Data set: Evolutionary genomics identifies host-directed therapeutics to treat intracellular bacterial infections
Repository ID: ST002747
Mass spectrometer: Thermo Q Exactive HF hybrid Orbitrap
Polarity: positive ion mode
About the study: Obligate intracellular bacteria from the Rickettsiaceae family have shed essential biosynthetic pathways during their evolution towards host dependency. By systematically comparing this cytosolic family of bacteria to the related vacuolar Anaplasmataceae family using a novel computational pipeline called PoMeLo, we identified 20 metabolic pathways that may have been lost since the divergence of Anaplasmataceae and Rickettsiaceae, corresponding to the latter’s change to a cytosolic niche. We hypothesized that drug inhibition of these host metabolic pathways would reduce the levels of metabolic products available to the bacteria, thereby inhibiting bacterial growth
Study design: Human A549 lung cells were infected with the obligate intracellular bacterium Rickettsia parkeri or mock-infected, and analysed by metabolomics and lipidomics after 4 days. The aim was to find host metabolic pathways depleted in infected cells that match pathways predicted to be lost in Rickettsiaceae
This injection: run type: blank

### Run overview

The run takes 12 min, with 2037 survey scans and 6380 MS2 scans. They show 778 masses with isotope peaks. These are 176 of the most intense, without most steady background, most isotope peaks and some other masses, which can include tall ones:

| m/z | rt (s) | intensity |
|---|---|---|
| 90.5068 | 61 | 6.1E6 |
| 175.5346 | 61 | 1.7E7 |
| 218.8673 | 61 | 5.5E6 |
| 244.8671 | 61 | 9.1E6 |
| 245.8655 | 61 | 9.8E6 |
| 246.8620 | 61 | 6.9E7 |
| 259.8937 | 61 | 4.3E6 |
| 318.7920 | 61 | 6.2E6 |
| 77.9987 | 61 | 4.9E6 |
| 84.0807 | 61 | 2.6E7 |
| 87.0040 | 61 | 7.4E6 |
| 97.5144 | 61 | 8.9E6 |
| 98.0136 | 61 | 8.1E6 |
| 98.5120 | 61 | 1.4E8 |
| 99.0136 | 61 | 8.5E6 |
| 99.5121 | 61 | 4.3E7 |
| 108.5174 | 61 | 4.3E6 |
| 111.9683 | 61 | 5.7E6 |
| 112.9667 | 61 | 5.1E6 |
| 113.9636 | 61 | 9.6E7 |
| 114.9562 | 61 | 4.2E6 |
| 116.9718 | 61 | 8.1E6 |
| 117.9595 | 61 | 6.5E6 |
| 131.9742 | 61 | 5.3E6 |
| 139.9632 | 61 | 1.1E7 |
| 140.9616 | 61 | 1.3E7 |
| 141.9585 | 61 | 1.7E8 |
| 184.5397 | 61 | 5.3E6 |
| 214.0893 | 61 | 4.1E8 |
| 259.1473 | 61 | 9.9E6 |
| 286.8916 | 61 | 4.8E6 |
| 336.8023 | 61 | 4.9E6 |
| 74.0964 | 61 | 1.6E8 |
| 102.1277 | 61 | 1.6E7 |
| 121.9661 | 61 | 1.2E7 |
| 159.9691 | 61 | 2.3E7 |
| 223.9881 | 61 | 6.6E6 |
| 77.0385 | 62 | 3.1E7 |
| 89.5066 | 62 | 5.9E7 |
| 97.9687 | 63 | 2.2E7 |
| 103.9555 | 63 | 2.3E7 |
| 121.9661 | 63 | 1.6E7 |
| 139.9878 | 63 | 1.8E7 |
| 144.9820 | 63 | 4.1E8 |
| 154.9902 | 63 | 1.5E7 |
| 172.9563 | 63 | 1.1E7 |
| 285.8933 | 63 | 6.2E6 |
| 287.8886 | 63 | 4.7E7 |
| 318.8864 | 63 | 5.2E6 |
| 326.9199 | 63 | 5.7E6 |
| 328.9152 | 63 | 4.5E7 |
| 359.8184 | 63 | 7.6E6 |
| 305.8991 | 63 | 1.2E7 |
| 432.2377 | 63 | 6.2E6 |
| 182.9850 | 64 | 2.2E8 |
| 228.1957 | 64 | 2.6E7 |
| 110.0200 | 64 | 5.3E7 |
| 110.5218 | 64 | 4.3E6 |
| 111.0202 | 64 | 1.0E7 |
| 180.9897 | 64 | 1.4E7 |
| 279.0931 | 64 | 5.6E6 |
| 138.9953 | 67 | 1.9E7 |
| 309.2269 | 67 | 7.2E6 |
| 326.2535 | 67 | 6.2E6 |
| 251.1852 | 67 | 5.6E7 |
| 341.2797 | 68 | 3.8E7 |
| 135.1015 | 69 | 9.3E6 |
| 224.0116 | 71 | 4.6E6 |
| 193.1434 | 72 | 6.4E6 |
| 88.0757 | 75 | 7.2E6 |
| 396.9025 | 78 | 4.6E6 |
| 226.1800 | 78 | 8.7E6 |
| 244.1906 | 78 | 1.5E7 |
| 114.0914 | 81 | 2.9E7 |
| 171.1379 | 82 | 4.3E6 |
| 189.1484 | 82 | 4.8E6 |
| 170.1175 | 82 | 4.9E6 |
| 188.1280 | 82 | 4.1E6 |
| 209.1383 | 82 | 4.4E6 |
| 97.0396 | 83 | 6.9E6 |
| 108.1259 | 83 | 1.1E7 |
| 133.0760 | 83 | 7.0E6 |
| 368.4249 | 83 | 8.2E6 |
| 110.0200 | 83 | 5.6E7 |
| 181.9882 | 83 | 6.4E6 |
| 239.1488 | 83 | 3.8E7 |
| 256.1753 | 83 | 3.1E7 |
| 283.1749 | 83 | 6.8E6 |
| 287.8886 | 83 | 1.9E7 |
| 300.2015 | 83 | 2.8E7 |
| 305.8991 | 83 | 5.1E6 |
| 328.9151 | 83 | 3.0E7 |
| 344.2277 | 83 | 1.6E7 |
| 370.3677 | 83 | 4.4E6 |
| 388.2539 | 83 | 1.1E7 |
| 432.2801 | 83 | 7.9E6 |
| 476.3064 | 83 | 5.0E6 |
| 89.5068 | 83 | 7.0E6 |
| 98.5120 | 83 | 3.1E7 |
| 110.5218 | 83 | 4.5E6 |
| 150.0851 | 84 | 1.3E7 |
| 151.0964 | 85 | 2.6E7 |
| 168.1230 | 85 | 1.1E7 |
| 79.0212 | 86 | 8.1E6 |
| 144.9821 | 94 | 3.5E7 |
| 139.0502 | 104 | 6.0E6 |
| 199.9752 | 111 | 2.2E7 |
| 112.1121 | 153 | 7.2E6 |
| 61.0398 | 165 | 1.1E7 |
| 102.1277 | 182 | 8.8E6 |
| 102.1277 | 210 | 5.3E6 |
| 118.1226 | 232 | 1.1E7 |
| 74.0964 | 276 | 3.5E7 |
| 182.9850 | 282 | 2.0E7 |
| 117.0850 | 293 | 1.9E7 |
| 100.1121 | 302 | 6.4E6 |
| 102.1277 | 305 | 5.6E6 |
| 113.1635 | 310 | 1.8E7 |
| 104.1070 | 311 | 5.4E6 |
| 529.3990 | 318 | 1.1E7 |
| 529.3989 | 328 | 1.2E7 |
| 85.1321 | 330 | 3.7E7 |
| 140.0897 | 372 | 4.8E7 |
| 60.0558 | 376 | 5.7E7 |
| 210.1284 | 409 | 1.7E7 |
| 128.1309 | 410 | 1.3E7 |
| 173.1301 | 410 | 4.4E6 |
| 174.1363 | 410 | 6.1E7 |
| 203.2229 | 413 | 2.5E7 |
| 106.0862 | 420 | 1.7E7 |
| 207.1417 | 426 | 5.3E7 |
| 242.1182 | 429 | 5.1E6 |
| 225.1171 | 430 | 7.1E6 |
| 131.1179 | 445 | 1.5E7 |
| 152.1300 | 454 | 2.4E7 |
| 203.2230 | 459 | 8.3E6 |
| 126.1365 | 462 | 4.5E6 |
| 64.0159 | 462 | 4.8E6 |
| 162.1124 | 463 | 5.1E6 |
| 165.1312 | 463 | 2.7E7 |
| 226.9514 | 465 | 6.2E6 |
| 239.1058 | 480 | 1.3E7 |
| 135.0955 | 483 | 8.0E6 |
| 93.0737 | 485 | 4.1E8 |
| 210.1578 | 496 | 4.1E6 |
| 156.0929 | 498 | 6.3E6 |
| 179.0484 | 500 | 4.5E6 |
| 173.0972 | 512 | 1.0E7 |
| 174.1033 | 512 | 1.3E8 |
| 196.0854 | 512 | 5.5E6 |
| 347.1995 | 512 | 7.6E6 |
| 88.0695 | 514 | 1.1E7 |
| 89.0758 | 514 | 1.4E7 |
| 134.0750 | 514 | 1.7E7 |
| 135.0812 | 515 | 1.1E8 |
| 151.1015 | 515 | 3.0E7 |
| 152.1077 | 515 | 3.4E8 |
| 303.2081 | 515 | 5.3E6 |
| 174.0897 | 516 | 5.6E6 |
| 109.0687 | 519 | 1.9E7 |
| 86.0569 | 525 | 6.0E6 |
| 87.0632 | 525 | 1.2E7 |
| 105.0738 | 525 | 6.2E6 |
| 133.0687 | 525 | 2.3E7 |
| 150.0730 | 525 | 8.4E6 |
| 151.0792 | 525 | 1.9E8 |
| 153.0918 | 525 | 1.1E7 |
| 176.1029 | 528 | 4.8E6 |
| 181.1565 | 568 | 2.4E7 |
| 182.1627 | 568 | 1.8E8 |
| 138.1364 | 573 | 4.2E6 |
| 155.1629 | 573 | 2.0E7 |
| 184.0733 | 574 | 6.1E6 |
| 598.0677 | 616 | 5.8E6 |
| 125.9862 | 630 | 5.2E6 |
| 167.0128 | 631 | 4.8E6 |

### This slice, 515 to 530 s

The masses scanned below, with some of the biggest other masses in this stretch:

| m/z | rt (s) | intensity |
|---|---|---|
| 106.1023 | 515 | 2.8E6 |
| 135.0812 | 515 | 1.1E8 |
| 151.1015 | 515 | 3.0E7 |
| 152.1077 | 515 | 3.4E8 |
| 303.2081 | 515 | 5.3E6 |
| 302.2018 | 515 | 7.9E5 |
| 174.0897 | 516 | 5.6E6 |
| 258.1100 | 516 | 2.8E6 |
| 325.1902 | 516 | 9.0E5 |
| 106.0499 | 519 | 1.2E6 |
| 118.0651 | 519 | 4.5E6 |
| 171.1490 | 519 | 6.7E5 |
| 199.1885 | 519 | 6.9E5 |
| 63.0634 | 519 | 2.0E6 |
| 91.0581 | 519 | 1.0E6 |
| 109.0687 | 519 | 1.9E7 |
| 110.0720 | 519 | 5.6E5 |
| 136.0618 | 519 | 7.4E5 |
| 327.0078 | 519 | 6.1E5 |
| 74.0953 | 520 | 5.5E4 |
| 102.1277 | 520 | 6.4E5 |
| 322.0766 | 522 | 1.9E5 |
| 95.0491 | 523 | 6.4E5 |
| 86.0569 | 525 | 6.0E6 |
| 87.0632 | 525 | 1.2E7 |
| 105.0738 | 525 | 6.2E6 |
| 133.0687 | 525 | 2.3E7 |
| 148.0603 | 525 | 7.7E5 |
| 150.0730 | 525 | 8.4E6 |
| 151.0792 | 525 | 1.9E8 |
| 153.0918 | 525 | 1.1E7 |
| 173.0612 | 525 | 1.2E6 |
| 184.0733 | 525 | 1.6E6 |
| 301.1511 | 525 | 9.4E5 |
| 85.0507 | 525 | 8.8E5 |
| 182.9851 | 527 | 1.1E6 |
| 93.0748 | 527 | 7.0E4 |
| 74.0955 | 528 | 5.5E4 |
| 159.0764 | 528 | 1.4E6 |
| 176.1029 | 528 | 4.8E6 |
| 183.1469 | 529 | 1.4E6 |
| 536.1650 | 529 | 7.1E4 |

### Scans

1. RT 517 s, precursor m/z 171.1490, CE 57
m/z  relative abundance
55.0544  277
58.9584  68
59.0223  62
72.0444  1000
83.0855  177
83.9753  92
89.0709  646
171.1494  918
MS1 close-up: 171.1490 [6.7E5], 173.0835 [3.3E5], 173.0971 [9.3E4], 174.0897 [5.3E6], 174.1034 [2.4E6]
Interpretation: Likely formula C9H18N2O ([M+H]+, ion C9H19N2O+). Confidence 0.89.
Structure candidates for C9H18N2O [M+H]+, most likely first:
  3-Cyclohexyl-1,1-dimethylurea, CN(C)C(=O)NC1CCCCC1: 28%
  something else: 72%
Peak assignments:
  m/z 171.1494 precursor
  m/z 89.0709 C3H9N2O+
  m/z 83.0855 C6H11+
  m/z 72.0444 C3H6NO+
  m/z 55.0544 C4H7+

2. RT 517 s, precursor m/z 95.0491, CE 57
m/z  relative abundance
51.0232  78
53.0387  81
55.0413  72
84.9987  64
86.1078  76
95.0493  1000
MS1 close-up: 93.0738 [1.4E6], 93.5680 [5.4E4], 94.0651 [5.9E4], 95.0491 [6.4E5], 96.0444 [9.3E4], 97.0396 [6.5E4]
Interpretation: Ion formula probably C6H7O+.

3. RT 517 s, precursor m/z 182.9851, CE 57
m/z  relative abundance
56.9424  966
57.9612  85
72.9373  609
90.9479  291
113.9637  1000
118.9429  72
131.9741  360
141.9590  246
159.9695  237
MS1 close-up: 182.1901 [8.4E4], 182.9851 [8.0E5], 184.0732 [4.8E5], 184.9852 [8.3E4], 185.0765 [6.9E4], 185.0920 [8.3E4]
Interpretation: Likely inorganic or metal-containing ion. Confidence 0.80.

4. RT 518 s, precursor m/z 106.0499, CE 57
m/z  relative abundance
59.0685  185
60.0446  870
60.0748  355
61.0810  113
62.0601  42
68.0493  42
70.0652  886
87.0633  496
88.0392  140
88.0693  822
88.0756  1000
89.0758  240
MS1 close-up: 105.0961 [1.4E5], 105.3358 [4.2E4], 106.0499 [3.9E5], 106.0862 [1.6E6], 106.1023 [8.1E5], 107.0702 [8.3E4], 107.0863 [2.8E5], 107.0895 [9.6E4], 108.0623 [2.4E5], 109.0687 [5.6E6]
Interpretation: Likely formula C3H7NO3 ([M+H]+, ion C3H8NO3+). Much of the strong signal is not assigned to this ion. The spectrum may be mixed.

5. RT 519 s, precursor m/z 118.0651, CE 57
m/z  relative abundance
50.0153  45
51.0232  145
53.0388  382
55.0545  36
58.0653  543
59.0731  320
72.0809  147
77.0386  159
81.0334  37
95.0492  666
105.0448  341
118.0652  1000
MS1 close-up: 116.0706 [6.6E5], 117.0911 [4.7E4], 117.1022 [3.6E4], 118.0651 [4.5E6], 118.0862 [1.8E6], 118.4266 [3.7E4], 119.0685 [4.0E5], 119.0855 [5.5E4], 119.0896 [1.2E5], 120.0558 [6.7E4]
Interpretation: Ion formula C8H8N+; adduct and structure open.

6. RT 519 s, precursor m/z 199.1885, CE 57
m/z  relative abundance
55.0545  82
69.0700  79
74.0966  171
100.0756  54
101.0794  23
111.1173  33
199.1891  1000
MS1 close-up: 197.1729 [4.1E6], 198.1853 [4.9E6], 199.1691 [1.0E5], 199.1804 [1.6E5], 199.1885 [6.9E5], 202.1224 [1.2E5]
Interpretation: Ion formula C12H24NO+; adduct and structure open. The selected precursor is its M+1 isotope peak. Confidence 0.92.

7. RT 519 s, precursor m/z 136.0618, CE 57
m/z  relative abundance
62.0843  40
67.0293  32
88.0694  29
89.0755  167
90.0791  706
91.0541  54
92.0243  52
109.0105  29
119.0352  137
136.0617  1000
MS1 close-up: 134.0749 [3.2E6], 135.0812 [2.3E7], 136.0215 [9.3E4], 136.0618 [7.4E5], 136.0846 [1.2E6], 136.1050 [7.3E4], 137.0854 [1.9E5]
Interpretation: Ion formula probably C5H6N5+. The spectrum may be mixed.

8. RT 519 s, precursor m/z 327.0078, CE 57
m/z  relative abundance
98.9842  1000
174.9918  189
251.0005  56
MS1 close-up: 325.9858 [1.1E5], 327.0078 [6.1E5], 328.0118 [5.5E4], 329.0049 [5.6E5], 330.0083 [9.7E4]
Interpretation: Ion formula probably C9H19Cl3O4P+. Confidence 0.80.
Structure candidates for C9H18Cl3O4P [M+H]+, most likely first:
  Tris(2-chloropropyl) phosphate, CC(Cl)COP(=O)(OCC(C)Cl)OCC(C)Cl: 38%
  Tris(1-chloro-2-propyl)phosphate, CC(CCl)OP(=O)(OC(C)CCl)OC(C)CCl: 17%
  bis(1-chloropropan-2-yl) 2-chloropropyl phosphate, CC(Cl)COP(=O)(OC(C)CCl)OC(C)CCl: 6%
  1-chloropropan-2-yl bis(2-chloropropyl) phosphate, CC(Cl)COP(=O)(OCC(C)Cl)OC(C)CCl: 4%
  Tris(3-chloropropyl) phosphate, O=P(OCCCCl)(OCCCCl)OCCCCl: 4%
  something else: 31%

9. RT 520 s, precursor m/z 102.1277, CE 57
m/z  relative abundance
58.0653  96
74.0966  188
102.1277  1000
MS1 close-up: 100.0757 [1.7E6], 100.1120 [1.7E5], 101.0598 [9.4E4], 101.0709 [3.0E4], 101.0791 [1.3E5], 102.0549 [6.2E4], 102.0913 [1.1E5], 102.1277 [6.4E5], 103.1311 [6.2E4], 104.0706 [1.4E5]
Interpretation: [M+H]+ of C6H15N, probably Triethylamine, CCN(CC)CC. Confidence 0.77. Class: Organonitrogen compounds.
Structure candidates for C6H15N [M+H]+, most likely first:
  Triethylamine, CCN(CC)CC: 77%
  something else: 23%
Peak assignments:
  m/z 102.1277 precursor
  m/z 74.0966 C4H12N+
  m/z 58.0653 C3H8N+

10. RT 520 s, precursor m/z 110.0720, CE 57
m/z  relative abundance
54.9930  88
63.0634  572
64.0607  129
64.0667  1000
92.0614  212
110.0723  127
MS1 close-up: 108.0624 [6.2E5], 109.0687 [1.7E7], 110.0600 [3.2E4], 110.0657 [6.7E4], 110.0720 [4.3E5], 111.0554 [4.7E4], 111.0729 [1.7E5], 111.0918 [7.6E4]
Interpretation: Neutral losses: H2O to 92.0614, CH2O2 to 64.0667.

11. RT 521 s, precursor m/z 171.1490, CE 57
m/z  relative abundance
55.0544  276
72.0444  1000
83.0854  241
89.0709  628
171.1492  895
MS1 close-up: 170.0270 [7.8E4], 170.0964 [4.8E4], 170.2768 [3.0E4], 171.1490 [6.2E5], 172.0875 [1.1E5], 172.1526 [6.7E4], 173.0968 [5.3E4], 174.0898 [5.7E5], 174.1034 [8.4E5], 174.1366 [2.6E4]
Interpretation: Likely formula C9H18N2O ([M+H]+, ion C9H19N2O+). Confidence 0.90.
Structure candidates for C9H18N2O [M+H]+, most likely first:
  3-Cyclohexyl-1,1-dimethylurea, CN(C)C(=O)NC1CCCCC1: 28%
  something else: 72%
Peak assignments:
  m/z 171.1492 precursor
  m/z 89.0709 C3H9N2O+
  m/z 83.0854 C6H11+
  m/z 72.0444 C3H6NO+
  m/z 55.0544 C4H7+

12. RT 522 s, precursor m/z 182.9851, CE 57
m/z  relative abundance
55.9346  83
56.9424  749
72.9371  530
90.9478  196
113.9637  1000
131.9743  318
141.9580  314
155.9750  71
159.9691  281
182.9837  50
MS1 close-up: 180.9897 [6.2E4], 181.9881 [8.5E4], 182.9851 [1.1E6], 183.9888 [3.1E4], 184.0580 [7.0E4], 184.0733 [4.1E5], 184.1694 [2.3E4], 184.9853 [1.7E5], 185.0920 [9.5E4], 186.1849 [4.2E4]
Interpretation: Likely inorganic or metal-containing ion. Confidence 0.80.

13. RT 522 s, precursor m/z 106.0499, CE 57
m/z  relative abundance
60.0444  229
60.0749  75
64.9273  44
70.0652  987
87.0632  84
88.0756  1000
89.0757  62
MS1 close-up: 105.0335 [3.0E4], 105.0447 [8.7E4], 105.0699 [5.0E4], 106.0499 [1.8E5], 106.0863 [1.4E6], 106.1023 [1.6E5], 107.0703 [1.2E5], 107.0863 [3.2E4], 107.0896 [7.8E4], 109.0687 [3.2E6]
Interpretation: Likely formula C3H7NO3 ([M+H]+, ion C3H8NO3+). Much of the strong signal is not assigned to this ion. The spectrum may be mixed.

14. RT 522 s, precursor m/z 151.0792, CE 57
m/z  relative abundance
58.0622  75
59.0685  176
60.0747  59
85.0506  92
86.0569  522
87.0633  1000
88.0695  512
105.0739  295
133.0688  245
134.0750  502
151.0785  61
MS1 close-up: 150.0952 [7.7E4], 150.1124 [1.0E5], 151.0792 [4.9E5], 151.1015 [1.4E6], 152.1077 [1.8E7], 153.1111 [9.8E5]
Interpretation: Neutral losses: CH2O2 + H2O to 87.0633. The spectrum may be mixed.

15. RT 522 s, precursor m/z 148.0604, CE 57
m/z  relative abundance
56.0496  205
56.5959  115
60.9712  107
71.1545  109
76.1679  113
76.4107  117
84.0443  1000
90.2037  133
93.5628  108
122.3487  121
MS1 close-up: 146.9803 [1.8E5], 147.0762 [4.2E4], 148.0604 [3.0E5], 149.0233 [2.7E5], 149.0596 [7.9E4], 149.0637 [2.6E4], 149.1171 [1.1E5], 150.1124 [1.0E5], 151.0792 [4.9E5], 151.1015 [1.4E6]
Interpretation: Likely formula C5H9NO4 ([M+H]+, ion C5H10NO4+). Confidence 0.77. Class: Carboxylic acids and derivatives.
Structure candidates for C5H9NO4 [M+H]+, most likely first:
  glutamic acid, NC(CCC(=O)O)C(=O)O: 48%
  4-Hydroxyglutamate semialdehyde, NC(CC(O)C=O)C(=O)O: 7%
  something else: 45%
Peak assignments:
  m/z 84.0443 C4H6NO+
  m/z 56.0496 C3H6N+

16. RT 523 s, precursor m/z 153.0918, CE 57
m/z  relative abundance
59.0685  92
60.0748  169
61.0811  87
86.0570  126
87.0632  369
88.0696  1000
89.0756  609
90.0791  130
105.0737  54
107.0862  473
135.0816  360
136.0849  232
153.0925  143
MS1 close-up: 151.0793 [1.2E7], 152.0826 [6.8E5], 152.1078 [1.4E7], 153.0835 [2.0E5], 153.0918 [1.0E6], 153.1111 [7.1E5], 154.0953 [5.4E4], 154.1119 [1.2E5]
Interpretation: Neutral losses: H2O to 135.0816, CH2O2 to 107.0862, CH2O2 + H2O to 89.0756.

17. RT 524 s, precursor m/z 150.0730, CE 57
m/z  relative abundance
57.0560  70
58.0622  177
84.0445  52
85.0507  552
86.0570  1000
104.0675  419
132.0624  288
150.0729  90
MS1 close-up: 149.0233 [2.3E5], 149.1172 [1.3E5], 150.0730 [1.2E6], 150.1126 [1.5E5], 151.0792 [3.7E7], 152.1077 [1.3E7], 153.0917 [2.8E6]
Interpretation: Neutral losses: H2O to 132.0624, CH2O2 to 104.0675, CH2O2 + H2O to 86.0570.

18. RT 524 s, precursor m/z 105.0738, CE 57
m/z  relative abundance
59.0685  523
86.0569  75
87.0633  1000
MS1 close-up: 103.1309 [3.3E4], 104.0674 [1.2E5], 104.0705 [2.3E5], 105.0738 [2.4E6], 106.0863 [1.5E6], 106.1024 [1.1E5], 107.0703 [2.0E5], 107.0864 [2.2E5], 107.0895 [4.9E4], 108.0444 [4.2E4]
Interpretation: Neutral losses: H2O to 87.0633, CH2O2 to 59.0685.

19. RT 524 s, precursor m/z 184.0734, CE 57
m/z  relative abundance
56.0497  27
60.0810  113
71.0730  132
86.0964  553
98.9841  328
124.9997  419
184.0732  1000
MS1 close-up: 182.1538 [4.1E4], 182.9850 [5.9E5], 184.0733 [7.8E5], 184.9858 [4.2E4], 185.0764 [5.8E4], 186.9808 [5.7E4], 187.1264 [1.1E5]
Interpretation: Ion formula C5H15NO4P+; adduct and structure open. Confidence 1.00.
Peak assignments:
  m/z 184.0732 precursor
  m/z 124.9997 C2H6O4P+
  m/z 98.9841 H4O4P+
  m/z 86.0964 C5H12N+
  m/z 60.0810 C3H10N+
  m/z 56.0497 C3H6N+

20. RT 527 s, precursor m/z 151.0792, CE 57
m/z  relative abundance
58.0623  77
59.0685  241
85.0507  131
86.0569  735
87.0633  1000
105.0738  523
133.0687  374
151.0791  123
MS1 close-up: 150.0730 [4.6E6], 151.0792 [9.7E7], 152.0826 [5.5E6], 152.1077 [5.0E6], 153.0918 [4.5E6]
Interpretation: Neutral losses: H2O to 133.0687, CH2O2 to 105.0738, CH2O2 + H2O to 87.0633.

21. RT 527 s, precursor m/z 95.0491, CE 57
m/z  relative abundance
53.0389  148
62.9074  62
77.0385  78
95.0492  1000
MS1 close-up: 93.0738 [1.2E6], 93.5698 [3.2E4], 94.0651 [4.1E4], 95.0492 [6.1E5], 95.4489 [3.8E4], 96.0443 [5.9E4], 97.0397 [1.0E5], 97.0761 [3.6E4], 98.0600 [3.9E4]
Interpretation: Ion formula C6H7O+; adduct and structure open. Confidence 0.97.
Peak assignments:
  m/z 95.0492 precursor
  m/z 77.0385 C6H5+
  m/z 53.0389 C4H5+

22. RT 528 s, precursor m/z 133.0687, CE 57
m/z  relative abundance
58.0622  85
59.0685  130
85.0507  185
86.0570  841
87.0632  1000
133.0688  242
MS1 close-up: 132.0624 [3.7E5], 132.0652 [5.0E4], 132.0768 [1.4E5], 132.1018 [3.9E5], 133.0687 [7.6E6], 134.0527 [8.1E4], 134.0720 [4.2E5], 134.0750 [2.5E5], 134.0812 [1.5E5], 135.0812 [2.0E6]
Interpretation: Neutral losses: CH2O2 to 87.0632, C2H2O3 to 59.0685.

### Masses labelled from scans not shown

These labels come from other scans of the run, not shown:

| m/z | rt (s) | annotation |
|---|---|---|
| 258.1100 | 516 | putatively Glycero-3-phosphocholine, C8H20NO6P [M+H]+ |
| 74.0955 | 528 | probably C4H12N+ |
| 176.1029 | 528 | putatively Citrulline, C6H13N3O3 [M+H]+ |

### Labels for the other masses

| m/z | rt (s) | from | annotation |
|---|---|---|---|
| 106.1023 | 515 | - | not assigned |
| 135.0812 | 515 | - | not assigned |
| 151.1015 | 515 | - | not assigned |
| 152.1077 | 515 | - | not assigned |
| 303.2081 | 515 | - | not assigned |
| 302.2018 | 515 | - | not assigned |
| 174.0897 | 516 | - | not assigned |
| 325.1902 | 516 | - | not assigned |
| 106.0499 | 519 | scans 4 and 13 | probably C3H7NO3 [M+H]+ (the spectrum may be mixed) |
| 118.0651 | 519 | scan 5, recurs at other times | probably C8H8N+ (perhaps background, or a peak's tail) |
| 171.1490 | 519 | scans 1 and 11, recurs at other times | probably C9H18N2O [M+H]+ (perhaps background, or a peak's tail) |
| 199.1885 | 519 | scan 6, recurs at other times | perhaps an isotope peak of C12H24NO+ (perhaps background, or a peak's tail) |
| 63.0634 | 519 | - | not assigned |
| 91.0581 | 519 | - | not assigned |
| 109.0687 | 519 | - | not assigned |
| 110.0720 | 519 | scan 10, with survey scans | probably an isotope peak of 109.0687 |
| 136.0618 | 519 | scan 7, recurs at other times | tentatively C5H6N5+ (the spectrum may be mixed) (perhaps background, or a peak's tail) |
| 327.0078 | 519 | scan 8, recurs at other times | tentatively C9H19Cl3O4P+ (perhaps background, or a peak's tail) |
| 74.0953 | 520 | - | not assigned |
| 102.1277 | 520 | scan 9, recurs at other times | likely Triethylamine, C6H15N [M+H]+, usually a lab contaminant (perhaps background, or a peak's tail) |
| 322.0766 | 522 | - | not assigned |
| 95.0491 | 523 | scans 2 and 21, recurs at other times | tentatively C6H7O+ (perhaps background, or a peak's tail) |
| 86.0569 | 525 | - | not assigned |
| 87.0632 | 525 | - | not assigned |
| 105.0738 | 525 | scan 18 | not assigned |
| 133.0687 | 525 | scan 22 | not assigned |
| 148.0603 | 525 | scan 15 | probably C5H9NO4 [M+H]+ |
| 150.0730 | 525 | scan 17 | not assigned |
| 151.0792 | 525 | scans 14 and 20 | not assigned |
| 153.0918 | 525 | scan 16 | not assigned |
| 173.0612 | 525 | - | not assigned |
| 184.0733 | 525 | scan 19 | C5H15NO4P+ |
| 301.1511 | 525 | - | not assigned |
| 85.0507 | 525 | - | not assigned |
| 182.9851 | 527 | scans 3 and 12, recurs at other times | probably an inorganic or metal-containing ion (perhaps background, or a peak's tail) |
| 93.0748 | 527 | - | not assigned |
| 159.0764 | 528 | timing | probably [M+H-NH3]+ of the molecule that gives 176.1029 (putatively Citrulline) |
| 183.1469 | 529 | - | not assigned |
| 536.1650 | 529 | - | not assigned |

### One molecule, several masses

- At 528 s, 2 masses probably come from one molecule, putatively Citrulline (C6H13N3O3): 176.1029 [M+H]+ and 159.0764 [M+H-NH3]+.